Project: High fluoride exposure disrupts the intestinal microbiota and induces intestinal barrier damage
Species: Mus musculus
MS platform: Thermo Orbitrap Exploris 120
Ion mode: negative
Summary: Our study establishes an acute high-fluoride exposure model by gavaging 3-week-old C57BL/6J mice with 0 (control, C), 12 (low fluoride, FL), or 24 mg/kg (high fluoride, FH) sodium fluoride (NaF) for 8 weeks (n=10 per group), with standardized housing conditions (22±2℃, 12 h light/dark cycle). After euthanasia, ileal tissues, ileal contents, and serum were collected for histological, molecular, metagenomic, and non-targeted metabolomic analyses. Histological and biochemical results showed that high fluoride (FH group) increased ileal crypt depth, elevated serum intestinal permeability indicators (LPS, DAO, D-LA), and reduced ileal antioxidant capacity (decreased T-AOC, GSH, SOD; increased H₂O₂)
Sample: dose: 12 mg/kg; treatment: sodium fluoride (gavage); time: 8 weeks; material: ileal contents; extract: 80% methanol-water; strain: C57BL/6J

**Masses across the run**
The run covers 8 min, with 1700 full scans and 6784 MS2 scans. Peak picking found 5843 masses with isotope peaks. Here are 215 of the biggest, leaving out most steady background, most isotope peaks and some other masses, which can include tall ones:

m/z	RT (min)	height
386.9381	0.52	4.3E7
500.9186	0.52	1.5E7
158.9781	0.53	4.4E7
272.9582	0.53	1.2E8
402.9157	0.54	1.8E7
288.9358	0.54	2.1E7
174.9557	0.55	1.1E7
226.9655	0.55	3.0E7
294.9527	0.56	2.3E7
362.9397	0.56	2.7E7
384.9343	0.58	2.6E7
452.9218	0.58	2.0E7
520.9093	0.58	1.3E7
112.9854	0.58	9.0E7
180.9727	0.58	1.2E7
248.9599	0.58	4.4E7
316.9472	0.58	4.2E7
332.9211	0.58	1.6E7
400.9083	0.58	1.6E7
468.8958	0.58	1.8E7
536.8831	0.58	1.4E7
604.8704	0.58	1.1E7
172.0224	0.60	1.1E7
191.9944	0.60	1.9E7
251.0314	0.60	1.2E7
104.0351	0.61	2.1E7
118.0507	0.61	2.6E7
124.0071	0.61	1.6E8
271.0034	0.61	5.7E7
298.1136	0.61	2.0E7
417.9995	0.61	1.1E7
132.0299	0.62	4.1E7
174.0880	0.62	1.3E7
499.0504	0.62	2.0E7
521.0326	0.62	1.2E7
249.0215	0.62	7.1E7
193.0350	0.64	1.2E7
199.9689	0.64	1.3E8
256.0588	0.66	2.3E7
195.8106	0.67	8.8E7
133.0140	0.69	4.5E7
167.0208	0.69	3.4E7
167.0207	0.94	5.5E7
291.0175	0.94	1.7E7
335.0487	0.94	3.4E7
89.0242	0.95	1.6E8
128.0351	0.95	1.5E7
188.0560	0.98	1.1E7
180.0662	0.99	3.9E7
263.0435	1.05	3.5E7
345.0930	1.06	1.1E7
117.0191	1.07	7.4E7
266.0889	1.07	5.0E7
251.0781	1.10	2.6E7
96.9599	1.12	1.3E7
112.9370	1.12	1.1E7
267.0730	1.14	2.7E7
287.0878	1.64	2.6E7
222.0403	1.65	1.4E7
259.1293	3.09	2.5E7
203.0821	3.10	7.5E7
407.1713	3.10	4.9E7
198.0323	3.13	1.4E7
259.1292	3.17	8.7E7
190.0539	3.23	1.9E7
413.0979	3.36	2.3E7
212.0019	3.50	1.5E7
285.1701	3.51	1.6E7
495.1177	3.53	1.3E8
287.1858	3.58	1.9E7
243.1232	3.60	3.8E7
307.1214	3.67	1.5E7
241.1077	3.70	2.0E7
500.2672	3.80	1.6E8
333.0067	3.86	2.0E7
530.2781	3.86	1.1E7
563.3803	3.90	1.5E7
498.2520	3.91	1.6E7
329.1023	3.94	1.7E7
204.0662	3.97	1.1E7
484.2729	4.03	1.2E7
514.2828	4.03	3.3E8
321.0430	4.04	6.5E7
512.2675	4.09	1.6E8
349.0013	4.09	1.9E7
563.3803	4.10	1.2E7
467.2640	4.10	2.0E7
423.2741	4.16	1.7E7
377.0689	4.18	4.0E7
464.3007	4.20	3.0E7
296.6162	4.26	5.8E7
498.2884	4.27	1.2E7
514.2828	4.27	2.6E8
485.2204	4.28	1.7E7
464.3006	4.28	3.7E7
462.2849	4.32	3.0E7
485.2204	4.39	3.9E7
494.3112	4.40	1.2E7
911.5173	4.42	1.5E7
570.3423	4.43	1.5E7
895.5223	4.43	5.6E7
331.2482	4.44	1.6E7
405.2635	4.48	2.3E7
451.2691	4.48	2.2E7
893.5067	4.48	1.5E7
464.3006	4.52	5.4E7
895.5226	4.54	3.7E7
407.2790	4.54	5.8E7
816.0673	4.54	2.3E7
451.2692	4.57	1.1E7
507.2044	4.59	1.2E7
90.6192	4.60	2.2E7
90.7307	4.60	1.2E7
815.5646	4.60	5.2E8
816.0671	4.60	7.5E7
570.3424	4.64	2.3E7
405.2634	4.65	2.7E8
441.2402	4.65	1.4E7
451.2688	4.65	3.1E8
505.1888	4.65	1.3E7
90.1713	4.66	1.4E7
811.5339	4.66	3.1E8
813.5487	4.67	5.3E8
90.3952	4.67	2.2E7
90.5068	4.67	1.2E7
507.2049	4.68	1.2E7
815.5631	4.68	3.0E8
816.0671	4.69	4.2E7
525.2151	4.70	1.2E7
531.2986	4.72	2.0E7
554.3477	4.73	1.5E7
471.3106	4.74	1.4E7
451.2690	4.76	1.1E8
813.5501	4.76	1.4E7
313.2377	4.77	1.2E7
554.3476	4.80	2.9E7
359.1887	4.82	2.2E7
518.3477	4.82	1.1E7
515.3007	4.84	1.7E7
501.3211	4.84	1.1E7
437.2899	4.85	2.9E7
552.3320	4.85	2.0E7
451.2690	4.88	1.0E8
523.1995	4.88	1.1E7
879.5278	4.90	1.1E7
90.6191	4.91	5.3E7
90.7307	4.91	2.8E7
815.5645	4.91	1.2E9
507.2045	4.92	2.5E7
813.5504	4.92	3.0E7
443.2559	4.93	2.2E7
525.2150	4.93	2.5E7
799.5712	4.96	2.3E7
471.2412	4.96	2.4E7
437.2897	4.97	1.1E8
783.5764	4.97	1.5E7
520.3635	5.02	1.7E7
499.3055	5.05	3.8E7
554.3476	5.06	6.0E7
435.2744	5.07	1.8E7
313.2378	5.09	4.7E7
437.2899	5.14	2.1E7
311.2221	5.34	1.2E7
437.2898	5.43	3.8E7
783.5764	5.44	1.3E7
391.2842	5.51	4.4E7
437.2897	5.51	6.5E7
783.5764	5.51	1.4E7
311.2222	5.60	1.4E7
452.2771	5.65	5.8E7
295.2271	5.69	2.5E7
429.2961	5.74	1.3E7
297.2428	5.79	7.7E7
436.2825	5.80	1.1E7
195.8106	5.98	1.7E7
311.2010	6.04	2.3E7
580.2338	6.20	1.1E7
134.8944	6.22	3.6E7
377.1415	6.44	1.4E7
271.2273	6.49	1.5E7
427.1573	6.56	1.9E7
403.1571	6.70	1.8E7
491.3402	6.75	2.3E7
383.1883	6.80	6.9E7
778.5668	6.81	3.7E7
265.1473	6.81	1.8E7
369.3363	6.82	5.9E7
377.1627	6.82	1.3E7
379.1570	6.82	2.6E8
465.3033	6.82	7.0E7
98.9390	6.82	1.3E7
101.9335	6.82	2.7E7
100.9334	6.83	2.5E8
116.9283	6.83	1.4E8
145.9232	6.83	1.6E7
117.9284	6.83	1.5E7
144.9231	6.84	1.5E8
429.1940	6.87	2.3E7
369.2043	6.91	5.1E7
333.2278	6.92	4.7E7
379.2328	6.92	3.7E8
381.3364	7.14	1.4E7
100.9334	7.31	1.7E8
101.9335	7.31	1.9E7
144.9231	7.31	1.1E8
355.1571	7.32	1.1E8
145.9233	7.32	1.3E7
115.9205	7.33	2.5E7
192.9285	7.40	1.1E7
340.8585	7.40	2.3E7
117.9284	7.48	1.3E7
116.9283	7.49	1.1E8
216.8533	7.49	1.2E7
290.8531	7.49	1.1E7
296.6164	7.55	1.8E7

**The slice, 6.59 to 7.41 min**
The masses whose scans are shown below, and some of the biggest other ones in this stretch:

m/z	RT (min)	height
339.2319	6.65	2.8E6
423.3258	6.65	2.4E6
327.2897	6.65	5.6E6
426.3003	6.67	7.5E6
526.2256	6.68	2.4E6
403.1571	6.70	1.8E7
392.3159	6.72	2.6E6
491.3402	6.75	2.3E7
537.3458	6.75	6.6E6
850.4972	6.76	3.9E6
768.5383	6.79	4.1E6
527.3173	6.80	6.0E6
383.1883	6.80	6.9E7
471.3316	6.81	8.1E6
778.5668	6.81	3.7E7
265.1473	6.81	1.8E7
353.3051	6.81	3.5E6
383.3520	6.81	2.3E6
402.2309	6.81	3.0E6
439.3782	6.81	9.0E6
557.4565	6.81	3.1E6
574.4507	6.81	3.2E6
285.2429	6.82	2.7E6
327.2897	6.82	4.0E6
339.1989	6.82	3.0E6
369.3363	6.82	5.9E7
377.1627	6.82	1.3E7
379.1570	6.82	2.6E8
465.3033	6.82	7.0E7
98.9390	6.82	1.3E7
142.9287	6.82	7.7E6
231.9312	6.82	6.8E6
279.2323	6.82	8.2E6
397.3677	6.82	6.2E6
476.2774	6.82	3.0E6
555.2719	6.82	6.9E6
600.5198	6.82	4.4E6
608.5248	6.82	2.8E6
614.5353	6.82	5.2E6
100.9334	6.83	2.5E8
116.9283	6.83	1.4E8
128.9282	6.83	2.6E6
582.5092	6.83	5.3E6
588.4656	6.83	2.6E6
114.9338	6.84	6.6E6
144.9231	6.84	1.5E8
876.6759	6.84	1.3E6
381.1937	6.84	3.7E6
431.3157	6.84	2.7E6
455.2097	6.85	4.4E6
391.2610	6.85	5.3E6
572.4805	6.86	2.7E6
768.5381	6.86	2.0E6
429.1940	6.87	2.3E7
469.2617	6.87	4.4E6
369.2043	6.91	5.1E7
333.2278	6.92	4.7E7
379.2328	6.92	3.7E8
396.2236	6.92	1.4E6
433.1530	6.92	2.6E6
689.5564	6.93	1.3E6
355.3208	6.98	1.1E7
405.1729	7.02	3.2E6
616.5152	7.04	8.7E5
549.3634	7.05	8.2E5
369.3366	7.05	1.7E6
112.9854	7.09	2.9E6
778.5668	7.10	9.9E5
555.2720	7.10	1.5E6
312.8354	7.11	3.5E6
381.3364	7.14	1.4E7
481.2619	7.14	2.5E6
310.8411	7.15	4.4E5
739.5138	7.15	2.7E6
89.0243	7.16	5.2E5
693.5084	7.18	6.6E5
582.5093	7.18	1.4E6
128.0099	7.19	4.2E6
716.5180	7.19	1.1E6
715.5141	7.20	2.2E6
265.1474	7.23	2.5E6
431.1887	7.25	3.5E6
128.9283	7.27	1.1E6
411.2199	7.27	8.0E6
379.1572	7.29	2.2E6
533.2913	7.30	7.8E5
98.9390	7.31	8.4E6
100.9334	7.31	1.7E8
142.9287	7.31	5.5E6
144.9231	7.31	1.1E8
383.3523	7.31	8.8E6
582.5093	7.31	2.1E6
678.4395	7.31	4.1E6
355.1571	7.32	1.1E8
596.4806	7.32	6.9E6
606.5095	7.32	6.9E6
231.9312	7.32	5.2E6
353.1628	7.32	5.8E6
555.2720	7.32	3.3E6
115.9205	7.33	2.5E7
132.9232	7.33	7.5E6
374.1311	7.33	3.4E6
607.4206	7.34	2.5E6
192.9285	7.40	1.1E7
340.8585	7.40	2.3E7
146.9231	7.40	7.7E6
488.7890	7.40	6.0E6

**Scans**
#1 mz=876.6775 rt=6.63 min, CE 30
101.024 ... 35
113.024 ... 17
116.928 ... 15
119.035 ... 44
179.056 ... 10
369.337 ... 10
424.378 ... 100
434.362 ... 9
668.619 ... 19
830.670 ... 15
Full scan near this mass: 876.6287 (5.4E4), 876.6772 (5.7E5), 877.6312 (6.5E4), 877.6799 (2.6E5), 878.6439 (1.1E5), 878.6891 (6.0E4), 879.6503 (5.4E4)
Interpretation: Composition C48H94NO12-; not identified further. (p = 0.99).
Annotated peaks: 101.024: C4H5O3-; 113.024: C5H5O3-; 119.035: C4H7O4-; 179.056: C6H11O6-; 369.337: C23H45O3-; 424.378: C26H50NO3-; 434.362: C27H48NO3-; 668.619: C41H82NO5-; 830.670: C47H92NO10- (loss of CH2O2)

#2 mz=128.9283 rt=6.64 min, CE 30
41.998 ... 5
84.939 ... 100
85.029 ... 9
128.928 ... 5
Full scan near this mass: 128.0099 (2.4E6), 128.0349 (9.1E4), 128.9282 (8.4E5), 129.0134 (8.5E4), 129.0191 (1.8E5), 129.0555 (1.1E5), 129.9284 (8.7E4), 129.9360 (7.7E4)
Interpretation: Likely inorganic or metal-containing ion. (p = 0.80)

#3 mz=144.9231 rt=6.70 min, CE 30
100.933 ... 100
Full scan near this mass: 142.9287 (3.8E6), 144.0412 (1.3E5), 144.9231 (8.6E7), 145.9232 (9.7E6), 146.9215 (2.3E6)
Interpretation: Likely inorganic or metal-containing ion. A better scan would help confirm this. (p = 0.78)

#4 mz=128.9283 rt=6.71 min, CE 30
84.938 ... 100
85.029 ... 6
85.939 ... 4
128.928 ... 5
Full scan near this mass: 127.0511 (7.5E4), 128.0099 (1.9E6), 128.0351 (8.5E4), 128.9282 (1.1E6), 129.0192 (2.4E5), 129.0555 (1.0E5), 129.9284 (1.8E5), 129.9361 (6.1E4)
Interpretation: Likely inorganic or metal-containing ion. (p = 0.80)

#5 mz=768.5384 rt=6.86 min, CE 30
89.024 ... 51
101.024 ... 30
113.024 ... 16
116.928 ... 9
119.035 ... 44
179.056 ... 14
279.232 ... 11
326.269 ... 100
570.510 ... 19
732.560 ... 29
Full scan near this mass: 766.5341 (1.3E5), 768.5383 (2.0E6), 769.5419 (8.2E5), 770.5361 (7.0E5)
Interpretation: C40H79ClNO10-; most likely C40H79NO10 as [M+Cl]-. No structure assigned. (p = 0.92).
Annotated peaks: 89.024: C3H5O3-; 101.024: C4H5O3-; 113.024: C5H5O3-; 119.035: C4H7O4-; 179.056: C6H11O6-; 279.232: C18H31O2-; 326.269: C19H36NO3-; 570.510: C34H68NO5-; 732.560: C40H78NO10- (loss of HCl)

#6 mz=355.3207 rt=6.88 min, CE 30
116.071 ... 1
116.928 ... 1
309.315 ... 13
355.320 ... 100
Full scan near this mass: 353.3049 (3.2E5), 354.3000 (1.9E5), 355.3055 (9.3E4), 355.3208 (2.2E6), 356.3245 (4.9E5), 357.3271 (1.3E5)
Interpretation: Composition C22H43O3-; not identified further. (p = 1.00). Class: Fatty Acyls.
Annotated peaks: 309.315: C21H41O- (loss of CH2O2); 355.320: precursor

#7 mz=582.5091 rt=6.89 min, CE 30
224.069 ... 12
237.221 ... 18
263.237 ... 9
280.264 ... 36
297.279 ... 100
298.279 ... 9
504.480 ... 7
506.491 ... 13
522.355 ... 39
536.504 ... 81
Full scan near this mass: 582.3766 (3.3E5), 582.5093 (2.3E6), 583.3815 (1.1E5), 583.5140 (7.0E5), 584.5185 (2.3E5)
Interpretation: Composition C35H68NO5-; not identified further. (p = 1.00). Class: Sphingolipids.
Annotated peaks: 237.221: C16H29O-; 263.237: C18H31O-; 280.264: C18H34NO-; 297.279: C19H37O2-; 536.504: C34H66NO3- (loss of CH2O2)

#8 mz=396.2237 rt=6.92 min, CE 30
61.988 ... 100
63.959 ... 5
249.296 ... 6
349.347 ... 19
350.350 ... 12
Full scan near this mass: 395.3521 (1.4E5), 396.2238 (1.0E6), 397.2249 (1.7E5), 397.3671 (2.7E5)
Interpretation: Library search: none. Ranked ion formulas (unconfirmed): C17H34NO9- 0.30.

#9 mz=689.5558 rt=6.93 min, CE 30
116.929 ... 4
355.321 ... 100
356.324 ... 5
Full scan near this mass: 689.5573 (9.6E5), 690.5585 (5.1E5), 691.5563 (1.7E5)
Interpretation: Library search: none. Ranked ion formulas (unconfirmed): C39H77O9- 0.84.

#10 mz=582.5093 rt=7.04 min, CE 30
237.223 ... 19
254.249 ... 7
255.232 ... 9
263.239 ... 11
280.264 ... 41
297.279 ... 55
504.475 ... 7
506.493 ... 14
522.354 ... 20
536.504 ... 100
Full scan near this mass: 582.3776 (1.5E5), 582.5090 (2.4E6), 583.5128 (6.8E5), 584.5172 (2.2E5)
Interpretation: Composition C35H68NO5-; not identified further. (p = 1.00). Class: Sphingolipids.
Annotated peaks: 237.223: C16H29O-; 254.249: C16H32NO-; 255.232: C16H31O2-; 280.264: C18H34NO-; 297.279: C19H37O2-; 506.493: C33H64NO2- (loss of C2H4O3); 536.504: C34H66NO3- (loss of CH2O2)

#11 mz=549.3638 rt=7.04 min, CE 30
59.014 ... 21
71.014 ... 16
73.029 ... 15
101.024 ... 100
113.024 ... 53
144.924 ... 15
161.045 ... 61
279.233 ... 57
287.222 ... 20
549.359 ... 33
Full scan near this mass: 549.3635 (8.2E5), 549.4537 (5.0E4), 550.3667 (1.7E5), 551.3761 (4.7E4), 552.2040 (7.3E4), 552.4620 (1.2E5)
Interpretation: A weak lead: MGMG O-18:1, C27H52O8, [M+HCOO]-. (p = 0.66).
Annotated peaks: 59.014: C2H3O2-; 71.014: C3H3O2-; 73.029: C3H5O2-; 101.024: C4H5O3-; 113.024: C5H5O3-; 161.045: C6H9O5-; 279.233: C18H31O2-; 287.222: C16H31O4-; 549.359: precursor

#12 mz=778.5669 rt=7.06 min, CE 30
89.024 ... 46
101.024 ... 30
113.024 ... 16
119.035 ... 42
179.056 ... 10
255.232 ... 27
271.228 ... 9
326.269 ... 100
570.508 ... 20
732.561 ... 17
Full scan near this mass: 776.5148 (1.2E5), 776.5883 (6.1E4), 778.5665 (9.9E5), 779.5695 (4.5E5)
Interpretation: Composition C41H80NO12-; not identified further. (p = 0.98).
Annotated peaks: 89.024: C3H5O3-; 101.024: C4H5O3-; 113.024: C5H5O3-; 119.035: C4H7O4-; 179.056: C6H11O6-; 255.232: C16H31O2-; 271.228: C16H31O3-; 326.269: C19H36NO3-; 570.508: C34H68NO5-; 732.561: C40H78NO10- (loss of CH2O2)

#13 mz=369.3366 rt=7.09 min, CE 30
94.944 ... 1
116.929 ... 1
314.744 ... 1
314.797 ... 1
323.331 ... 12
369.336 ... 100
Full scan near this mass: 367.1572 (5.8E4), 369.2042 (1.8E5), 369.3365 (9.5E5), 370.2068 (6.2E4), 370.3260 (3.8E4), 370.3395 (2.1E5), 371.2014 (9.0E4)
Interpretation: Composition C23H45O3-; not identified further. (p = 0.99). Class: Fatty Acyls.
Annotated peaks: 323.331: C22H43O- (loss of CH2O2); 369.336: precursor

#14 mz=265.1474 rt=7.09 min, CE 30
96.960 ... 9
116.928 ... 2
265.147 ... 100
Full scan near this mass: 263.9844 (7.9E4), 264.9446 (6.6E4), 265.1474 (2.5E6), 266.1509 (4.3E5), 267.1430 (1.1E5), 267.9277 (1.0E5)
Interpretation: Dodecyl sulfate, CCCCCCCCCCCCOS(=O)(=O)O or a close isomer (C12H26O4S, [M-H]-). (p = 0.91). Class: Organic sulfuric acids and derivatives.
Annotated peaks: 96.960: HO4S-; 265.147: precursor

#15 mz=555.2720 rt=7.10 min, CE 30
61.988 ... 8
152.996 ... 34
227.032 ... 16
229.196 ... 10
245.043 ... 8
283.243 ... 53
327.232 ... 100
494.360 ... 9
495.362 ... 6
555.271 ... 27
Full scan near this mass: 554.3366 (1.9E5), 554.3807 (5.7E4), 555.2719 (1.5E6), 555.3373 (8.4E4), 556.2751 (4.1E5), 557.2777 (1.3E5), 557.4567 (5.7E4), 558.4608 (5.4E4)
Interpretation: Lipid: LPG 22:6 (C28H45O9P, [M-H]-).
Annotated peaks: 152.996: C3H6O5P-; 227.032: C6H12O7P-; 229.196: C17H25-; 245.043: C6H14O8P-; 283.243: C21H31-; 327.232: C22H31O2-; 555.271: precursor

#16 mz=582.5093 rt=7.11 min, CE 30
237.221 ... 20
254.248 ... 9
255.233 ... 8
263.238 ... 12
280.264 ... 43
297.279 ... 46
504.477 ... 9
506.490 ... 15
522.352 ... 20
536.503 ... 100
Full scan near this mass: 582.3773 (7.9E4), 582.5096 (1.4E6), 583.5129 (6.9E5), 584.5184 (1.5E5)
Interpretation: Composition C35H68NO5-; not identified further. (p = 1.00). Class: Sphingolipids.
Annotated peaks: 237.221: C16H29O-; 254.248: C16H32NO-; 255.233: C16H31O2-; 263.238: C18H31O-; 280.264: C18H34NO-; 297.279: C19H37O2-; 504.477: C33H62NO2- (loss of C2H6O3); 536.503: C34H66NO3- (loss of CH2O2)

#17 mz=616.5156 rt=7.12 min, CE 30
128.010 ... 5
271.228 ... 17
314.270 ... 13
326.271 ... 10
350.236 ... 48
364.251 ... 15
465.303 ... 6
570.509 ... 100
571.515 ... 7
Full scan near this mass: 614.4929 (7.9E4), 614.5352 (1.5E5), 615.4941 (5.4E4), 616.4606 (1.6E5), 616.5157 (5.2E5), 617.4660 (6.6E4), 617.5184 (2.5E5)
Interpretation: Composition C35H70NO7-; not identified further. (p = 0.99). Class: Sphingolipids.
Annotated peaks: 271.228: C16H31O3-; 314.270: C18H36NO3-; 570.509: C34H68NO5- (loss of CH2O2)

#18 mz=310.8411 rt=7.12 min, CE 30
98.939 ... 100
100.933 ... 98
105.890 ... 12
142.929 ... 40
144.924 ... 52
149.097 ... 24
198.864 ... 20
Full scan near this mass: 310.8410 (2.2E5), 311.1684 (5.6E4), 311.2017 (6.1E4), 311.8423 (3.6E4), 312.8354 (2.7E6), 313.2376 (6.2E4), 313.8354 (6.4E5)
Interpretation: Likely inorganic or metal-containing ion. (p = 0.80)

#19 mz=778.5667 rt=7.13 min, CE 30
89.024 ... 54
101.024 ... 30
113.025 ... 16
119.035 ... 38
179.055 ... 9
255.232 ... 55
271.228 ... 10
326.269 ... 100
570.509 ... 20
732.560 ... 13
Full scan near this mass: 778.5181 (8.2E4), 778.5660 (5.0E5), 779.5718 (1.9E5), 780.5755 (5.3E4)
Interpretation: Composition C41H80NO12-; not identified further. (p = 0.98).
Annotated peaks: 89.024: C3H5O3-; 101.024: C4H5O3-; 113.025: C5H5O3-; 119.035: C4H7O4-; 179.055: C6H11O6-; 255.232: C16H31O2-; 271.228: C16H31O3-; 326.269: C19H36NO3-; 570.509: C34H68NO5-; 732.560: C40H78NO10- (loss of CH2O2)

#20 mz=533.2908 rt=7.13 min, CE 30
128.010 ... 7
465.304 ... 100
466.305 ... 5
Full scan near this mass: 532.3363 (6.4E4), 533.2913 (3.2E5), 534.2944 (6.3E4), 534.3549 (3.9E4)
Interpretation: Composition C28H46NaO6S-; not identified further. (p = 0.95). Class: Steroids and steroid derivatives. This ion alone may not settle the call.
Annotated peaks: 465.304: C27H45O4S- (loss of CHNaO2)

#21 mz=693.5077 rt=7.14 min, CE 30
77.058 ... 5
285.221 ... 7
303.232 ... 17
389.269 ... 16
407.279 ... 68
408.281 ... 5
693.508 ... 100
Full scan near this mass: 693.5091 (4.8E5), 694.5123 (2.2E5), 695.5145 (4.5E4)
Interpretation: Ion formula probably C44H69O6-. (p = 0.85).
Annotated peaks: 285.221: C20H29O-; 303.232: C20H31O2-; 389.269: C24H37O4-; 407.279: C24H39O5-; 693.508: precursor

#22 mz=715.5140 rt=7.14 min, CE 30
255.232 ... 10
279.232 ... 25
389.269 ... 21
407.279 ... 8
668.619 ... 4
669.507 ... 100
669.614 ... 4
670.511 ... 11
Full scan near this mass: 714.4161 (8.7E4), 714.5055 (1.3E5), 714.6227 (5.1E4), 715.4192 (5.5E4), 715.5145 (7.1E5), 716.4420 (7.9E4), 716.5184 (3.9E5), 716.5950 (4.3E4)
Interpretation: Composition C43H71O8-; not identified further. (p = 0.96). Class: Steroids and steroid derivatives.
Annotated peaks: 255.232: C16H31O2-; 279.232: C18H31O2-; 389.269: C24H37O4-; 407.279: C24H39O5-; 669.507: C42H69O6- (loss of CH2O2)

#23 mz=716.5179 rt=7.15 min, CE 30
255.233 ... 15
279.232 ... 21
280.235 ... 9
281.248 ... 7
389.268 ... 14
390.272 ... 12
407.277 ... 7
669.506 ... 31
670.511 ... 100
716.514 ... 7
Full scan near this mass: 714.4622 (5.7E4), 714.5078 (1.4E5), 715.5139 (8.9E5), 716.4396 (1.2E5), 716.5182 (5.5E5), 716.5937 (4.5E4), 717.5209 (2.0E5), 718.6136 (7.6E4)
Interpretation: Composition C43H71O8-; not identified further. What was isolated is the M+1 isotope of that ion.

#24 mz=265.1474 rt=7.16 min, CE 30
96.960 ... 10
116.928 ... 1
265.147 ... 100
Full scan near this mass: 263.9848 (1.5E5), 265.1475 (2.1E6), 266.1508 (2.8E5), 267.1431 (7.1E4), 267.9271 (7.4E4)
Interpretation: Dodecyl sulfate, CCCCCCCCCCCCOS(=O)(=O)O or a close isomer (C12H26O4S, [M-H]-). (p = 0.91). Class: Organic sulfuric acids and derivatives.
Annotated peaks: 96.960: HO4S-; 265.147: precursor

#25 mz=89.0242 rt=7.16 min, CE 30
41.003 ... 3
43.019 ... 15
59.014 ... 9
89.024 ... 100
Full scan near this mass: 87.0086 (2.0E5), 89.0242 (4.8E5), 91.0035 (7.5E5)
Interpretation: Composition C3H5O3-; not identified further. Possibly formed in the source. (p = 1.00).
Annotated peaks: 41.003: C2HO- (loss of CH4O2); 43.019: C2H3O- (loss of CH2O2); 59.014: C2H3O2- (loss of CH2O); 89.024: precursor

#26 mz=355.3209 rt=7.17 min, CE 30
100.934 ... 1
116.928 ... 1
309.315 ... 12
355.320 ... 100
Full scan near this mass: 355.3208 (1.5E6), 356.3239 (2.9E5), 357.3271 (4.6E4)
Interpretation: Composition C22H43O3-; not identified further. (p = 1.00). Class: Fatty Acyls.
Annotated peaks: 309.315: C21H41O- (loss of CH2O2); 355.320: precursor

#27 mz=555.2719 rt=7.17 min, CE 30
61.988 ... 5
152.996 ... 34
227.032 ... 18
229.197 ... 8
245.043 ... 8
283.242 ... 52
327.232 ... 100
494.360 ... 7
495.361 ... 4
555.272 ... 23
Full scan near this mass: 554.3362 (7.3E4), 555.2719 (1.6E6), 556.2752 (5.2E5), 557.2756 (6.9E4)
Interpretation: LPG 22:6, C28H45O9P, [M-H]-; lysophosphatidylglycerol by its class-specific fragments. Double-bond position and branching are not determined.
Annotated peaks: 152.996: C3H6O5P-; 227.032: C6H12O7P-; 245.043: C6H14O8P-; 283.242: C21H31-; 327.232: C22H31O2-; 555.272: precursor

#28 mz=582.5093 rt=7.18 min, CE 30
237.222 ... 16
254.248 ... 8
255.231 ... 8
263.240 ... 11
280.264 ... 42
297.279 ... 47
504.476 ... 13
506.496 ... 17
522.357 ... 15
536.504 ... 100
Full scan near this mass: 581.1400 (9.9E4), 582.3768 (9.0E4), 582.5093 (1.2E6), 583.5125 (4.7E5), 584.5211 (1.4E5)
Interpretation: Composition C35H68NO5-; not identified further. (p = 1.00). Class: Sphingolipids.
Annotated peaks: 237.222: C16H29O-; 254.248: C16H32NO-; 280.264: C18H34NO-; 297.279: C19H37O2-; 536.504: C34H66NO3- (loss of CH2O2)

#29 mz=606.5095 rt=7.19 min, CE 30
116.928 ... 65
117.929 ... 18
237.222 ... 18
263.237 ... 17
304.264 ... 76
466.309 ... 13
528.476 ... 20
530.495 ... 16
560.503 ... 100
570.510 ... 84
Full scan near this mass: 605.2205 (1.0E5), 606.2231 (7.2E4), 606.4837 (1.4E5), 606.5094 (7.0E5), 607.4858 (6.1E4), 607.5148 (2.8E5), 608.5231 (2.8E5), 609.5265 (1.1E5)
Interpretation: Composition C37H68NO5-; not identified further. (p = 1.00). Class: Sphingolipids.
Annotated peaks: 237.222: C16H29O-; 263.237: C18H31O-; 304.264: C20H34NO-; 530.495: C35H64NO2- (loss of C2H4O3); 560.503: C36H66NO3- (loss of CH2O2)

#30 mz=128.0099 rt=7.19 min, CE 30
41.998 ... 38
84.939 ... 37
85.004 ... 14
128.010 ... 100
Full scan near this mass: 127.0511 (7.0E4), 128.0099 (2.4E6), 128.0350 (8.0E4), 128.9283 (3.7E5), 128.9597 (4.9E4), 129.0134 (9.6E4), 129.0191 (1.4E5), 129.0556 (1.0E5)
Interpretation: Composition C3H2N3O3-; not identified further. (p = 1.00).
Annotated peaks: 41.998: CNO- (loss of C2H2N2O2); 85.004: C2HN2O2- (loss of HNCO); 128.010: precursor

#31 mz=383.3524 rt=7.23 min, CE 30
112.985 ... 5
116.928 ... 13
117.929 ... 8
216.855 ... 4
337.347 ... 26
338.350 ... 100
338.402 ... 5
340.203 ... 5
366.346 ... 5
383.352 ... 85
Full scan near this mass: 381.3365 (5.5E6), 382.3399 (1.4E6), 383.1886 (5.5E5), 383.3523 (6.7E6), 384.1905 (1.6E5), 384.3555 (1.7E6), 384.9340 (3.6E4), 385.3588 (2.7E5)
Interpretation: Composition C24H47O3-; not identified further. Much of the strong signal is not assigned to this ion.

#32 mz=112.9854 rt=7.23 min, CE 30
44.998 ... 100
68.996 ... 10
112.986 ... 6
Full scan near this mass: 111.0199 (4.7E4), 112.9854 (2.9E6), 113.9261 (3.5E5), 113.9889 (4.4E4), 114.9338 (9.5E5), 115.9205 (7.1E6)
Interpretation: Composition C2H2NaO4-; not identified further. This ion alone may not settle the call. (p = 0.92).
Annotated peaks: 44.998: CHO2- (loss of CHNaO2); 68.996: CH2NaO2- (loss of CO2); 112.986: precursor

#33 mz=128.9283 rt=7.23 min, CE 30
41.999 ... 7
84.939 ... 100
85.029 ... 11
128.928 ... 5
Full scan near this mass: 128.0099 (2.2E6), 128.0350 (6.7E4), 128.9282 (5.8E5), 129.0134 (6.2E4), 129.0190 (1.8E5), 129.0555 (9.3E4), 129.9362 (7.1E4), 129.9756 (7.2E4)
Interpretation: Likely inorganic or metal-containing ion. (p = 0.80)

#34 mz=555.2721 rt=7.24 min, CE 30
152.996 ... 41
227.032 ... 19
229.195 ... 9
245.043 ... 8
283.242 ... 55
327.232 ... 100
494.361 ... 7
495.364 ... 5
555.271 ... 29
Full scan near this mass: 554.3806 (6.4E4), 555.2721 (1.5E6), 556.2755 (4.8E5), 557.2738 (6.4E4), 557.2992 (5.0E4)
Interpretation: [M-H]- of LPG 22:6, C28H45O9P (rule-based lipid annotation). The chain is known only by its carbons and double bonds.
Annotated peaks: 152.996: C3H6O5P-; 227.032: C6H12O7P-; 229.195: C17H25-; 245.043: C6H14O8P-; 283.242: C21H31-; 327.232: C22H31O2-; 555.271: precursor

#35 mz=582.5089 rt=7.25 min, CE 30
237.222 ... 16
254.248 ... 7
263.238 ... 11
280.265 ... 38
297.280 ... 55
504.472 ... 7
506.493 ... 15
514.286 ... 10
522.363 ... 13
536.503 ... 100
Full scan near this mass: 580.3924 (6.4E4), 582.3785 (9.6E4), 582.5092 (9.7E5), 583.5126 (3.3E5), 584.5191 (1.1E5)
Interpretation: Composition C35H68NO5-; not identified further. (p = 1.00). Class: Sphingolipids.
Annotated peaks: 237.222: C16H29O-; 254.248: C16H32NO-; 263.238: C18H31O-; 280.265: C18H34NO-; 297.280: C19H37O2-; 506.493: C33H64NO2- (loss of C2H4O3); 536.503: C34H66NO3- (loss of CH2O2)

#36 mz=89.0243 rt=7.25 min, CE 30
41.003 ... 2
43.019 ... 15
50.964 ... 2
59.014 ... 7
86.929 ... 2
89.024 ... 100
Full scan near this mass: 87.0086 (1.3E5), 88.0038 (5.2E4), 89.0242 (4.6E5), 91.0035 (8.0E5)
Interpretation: Composition C3H5O3-; not identified further. (p = 1.00).
Annotated peaks: 41.003: C2HO- (loss of CH4O2); 43.019: C2H3O- (loss of CH2O2); 59.014: C2H3O2- (loss of CH2O); 89.024: precursor

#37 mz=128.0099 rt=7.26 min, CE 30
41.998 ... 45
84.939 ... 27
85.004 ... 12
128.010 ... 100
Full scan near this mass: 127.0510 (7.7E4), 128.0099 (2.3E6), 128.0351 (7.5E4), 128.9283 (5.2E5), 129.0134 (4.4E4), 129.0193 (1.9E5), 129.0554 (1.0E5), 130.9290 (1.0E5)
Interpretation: Composition C3H2N3O3-; not identified further. (p = 1.00).
Annotated peaks: 41.998: CNO- (loss of C2H2N2O2); 85.004: C2HN2O2- (loss of HNCO); 128.010: precursor

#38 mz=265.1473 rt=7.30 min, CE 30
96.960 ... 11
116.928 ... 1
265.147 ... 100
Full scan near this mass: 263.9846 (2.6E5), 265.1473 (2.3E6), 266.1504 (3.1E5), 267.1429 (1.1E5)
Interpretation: Dodecyl sulfate, CCCCCCCCCCCCOS(=O)(=O)O or a close isomer (C12H26O4S, [M-H]-). (p = 0.91). Class: Organic sulfuric acids and derivatives.
Annotated peaks: 96.960: HO4S-; 265.147: precursor

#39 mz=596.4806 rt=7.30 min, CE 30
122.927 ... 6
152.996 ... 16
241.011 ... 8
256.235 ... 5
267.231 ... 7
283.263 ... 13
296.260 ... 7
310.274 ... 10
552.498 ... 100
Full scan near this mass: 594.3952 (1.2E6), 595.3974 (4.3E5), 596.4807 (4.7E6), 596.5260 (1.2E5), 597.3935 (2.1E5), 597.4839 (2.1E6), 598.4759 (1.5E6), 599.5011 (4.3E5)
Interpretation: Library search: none. Ranked ion formulas (unconfirmed): C35H67NO4P- 0.13.

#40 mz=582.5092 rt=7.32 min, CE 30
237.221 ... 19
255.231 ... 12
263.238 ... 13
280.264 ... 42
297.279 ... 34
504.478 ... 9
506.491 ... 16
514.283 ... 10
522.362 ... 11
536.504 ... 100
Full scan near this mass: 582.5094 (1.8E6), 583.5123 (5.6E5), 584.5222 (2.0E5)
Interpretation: Composition C35H68NO5-; not identified further. (p = 1.00). Class: Sphingolipids.
Annotated peaks: 237.221: C16H29O-; 263.238: C18H31O-; 280.264: C18H34NO-; 297.279: C19H37O2-; 504.478: C33H62NO2- (loss of C2H6O3); 536.504: C34H66NO3- (loss of CH2O2)

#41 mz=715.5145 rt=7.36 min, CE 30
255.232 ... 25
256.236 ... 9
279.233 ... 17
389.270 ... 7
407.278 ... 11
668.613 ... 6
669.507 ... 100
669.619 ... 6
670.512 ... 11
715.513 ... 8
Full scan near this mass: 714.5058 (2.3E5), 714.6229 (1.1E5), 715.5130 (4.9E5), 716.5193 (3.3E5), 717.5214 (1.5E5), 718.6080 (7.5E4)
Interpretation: Composition C43H71O8-; not identified further. (p = 0.96). Class: Steroids and steroid derivatives.
Annotated peaks: 255.232: C16H31O2-; 279.233: C18H31O2-; 389.270: C24H37O4-; 407.278: C24H39O5-; 669.507: C42H69O6- (loss of CH2O2); 715.513: precursor

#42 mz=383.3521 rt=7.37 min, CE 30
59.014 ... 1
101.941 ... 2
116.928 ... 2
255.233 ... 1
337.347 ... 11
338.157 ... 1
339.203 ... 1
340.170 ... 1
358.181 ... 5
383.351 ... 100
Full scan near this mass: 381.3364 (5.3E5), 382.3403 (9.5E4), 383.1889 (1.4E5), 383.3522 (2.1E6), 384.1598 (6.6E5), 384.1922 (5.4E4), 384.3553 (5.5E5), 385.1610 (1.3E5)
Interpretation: Composition C24H47O3-; not identified further. (p = 1.00). Class: Fatty Acyls.
Annotated peaks: 59.014: C2H3O2-; 255.233: C16H31O2-; 337.347: C23H45O- (loss of CH2O2); 383.351: precursor

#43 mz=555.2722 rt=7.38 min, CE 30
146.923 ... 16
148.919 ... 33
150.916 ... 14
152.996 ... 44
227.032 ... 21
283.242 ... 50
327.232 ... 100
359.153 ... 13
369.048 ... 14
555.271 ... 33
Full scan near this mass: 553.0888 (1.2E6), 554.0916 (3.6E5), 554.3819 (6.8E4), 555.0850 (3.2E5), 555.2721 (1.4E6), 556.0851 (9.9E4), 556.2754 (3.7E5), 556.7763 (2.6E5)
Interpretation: Lipid: LPG 22:6 (C28H45O9P, [M-H]-). Double-bond position and branching are not determined.
Annotated peaks: 152.996: C3H6O5P-; 227.032: C6H12O7P-; 283.242: C21H31-; 327.232: C22H31O2-; 555.271: precursor

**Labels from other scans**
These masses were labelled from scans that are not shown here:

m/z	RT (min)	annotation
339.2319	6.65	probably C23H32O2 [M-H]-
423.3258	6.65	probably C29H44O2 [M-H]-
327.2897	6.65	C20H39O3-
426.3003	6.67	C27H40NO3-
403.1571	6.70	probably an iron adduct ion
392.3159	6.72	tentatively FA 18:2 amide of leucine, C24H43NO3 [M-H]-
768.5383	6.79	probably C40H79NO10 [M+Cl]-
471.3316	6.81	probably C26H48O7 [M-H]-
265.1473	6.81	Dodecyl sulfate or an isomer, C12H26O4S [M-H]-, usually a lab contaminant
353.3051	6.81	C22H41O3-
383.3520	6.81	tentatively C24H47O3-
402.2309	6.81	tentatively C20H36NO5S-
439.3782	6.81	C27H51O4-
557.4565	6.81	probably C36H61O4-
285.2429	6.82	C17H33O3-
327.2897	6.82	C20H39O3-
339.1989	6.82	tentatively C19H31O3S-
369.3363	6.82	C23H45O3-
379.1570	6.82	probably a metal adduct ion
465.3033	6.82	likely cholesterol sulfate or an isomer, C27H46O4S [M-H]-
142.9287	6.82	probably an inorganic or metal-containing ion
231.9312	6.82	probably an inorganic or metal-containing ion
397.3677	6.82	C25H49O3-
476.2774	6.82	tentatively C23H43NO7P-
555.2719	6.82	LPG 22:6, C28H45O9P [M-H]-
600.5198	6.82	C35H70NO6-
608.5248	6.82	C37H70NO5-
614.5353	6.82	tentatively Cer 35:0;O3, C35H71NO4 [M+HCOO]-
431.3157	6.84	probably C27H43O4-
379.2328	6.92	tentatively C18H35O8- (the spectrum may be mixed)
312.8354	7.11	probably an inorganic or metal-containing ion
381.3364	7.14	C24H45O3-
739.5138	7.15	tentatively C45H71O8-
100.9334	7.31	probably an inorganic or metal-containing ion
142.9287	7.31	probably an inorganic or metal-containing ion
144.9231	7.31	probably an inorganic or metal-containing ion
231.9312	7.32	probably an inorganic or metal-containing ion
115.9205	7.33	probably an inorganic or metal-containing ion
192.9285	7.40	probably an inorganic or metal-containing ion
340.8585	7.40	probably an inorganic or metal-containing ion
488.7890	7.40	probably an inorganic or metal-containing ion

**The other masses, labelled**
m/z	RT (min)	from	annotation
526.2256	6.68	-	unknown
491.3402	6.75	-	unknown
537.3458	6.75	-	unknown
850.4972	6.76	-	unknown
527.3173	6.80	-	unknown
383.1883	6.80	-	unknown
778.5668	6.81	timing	probably [M+HCOO]- of the molecule that gives 768.5383 (C40H79NO10)
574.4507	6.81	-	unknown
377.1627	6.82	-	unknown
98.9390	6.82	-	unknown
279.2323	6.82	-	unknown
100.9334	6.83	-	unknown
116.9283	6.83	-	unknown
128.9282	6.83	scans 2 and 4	probably an inorganic or metal-containing ion
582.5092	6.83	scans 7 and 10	C35H68NO5-
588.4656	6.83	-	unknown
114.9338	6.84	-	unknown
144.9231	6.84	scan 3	probably an inorganic or metal-containing ion
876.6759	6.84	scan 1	C48H94NO12-
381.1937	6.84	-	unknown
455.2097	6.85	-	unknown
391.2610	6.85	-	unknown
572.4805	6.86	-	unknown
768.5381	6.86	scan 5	probably C40H79NO10 [M+Cl]-
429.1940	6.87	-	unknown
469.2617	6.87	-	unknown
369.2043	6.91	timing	probably [M+Cl]- of the molecule that gives 379.2328 (tentatively C17H34O6)
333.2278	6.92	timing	probably [M-H]- of the molecule that gives 379.2328 (tentatively C17H34O6)
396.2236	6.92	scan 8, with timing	probably [M+NO3]- of the molecule that gives 379.2328 (tentatively C17H34O6)
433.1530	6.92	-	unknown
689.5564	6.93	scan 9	unknown
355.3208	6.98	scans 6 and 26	C22H43O3-
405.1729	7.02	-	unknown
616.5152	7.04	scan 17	C35H70NO7-
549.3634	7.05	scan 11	tentatively MGMG O-18:1, C27H52O8 [M+HCOO]-
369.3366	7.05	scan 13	C23H45O3-
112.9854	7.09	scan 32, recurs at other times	probably C2H2NaO4- (perhaps background, or a peak's tail)
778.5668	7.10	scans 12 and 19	C41H80NO12-
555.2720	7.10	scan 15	LPG 22:6, C28H45O9P [M-H]-
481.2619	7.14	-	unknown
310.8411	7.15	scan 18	probably an inorganic or metal-containing ion
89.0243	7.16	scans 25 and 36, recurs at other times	C3H5O3- (perhaps background, or a peak's tail)
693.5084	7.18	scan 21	tentatively C44H69O6-
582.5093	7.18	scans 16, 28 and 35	C35H68NO5-
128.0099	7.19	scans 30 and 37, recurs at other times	C3H2N3O3- (perhaps background, or a peak's tail)
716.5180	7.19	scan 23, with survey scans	probably an isotope peak of 715.5141
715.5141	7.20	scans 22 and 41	C43H71O8-
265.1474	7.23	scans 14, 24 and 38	Dodecyl sulfate or an isomer, C12H26O4S [M-H]-, usually a lab contaminant
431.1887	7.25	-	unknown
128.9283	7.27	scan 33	probably an inorganic or metal-containing ion
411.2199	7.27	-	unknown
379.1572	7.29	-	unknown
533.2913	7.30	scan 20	probably C28H46NaO6S-
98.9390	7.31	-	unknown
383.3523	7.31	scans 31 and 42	probably C24H47O3- (the spectrum may be mixed)
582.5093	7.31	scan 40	C35H68NO5-
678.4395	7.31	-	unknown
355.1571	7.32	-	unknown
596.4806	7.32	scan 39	unknown
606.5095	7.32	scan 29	C37H68NO5-
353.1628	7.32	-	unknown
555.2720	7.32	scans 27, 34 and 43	LPG 22:6, C28H45O9P [M-H]-
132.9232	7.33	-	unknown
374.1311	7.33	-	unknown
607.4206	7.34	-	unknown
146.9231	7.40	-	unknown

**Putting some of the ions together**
- At 6.79 min, 2 masses probably come from one molecule, C40H79NO10: 768.5383 [M+Cl]- and 778.5668 [M+HCOO]-.
- At 6.92 min, 4 masses probably come from one molecule, C17H34O6: 379.2328 [M+HCOO]-, 333.2278 [M-H]-, 369.2043 [M+Cl]- and 396.2236 [M+NO3]-.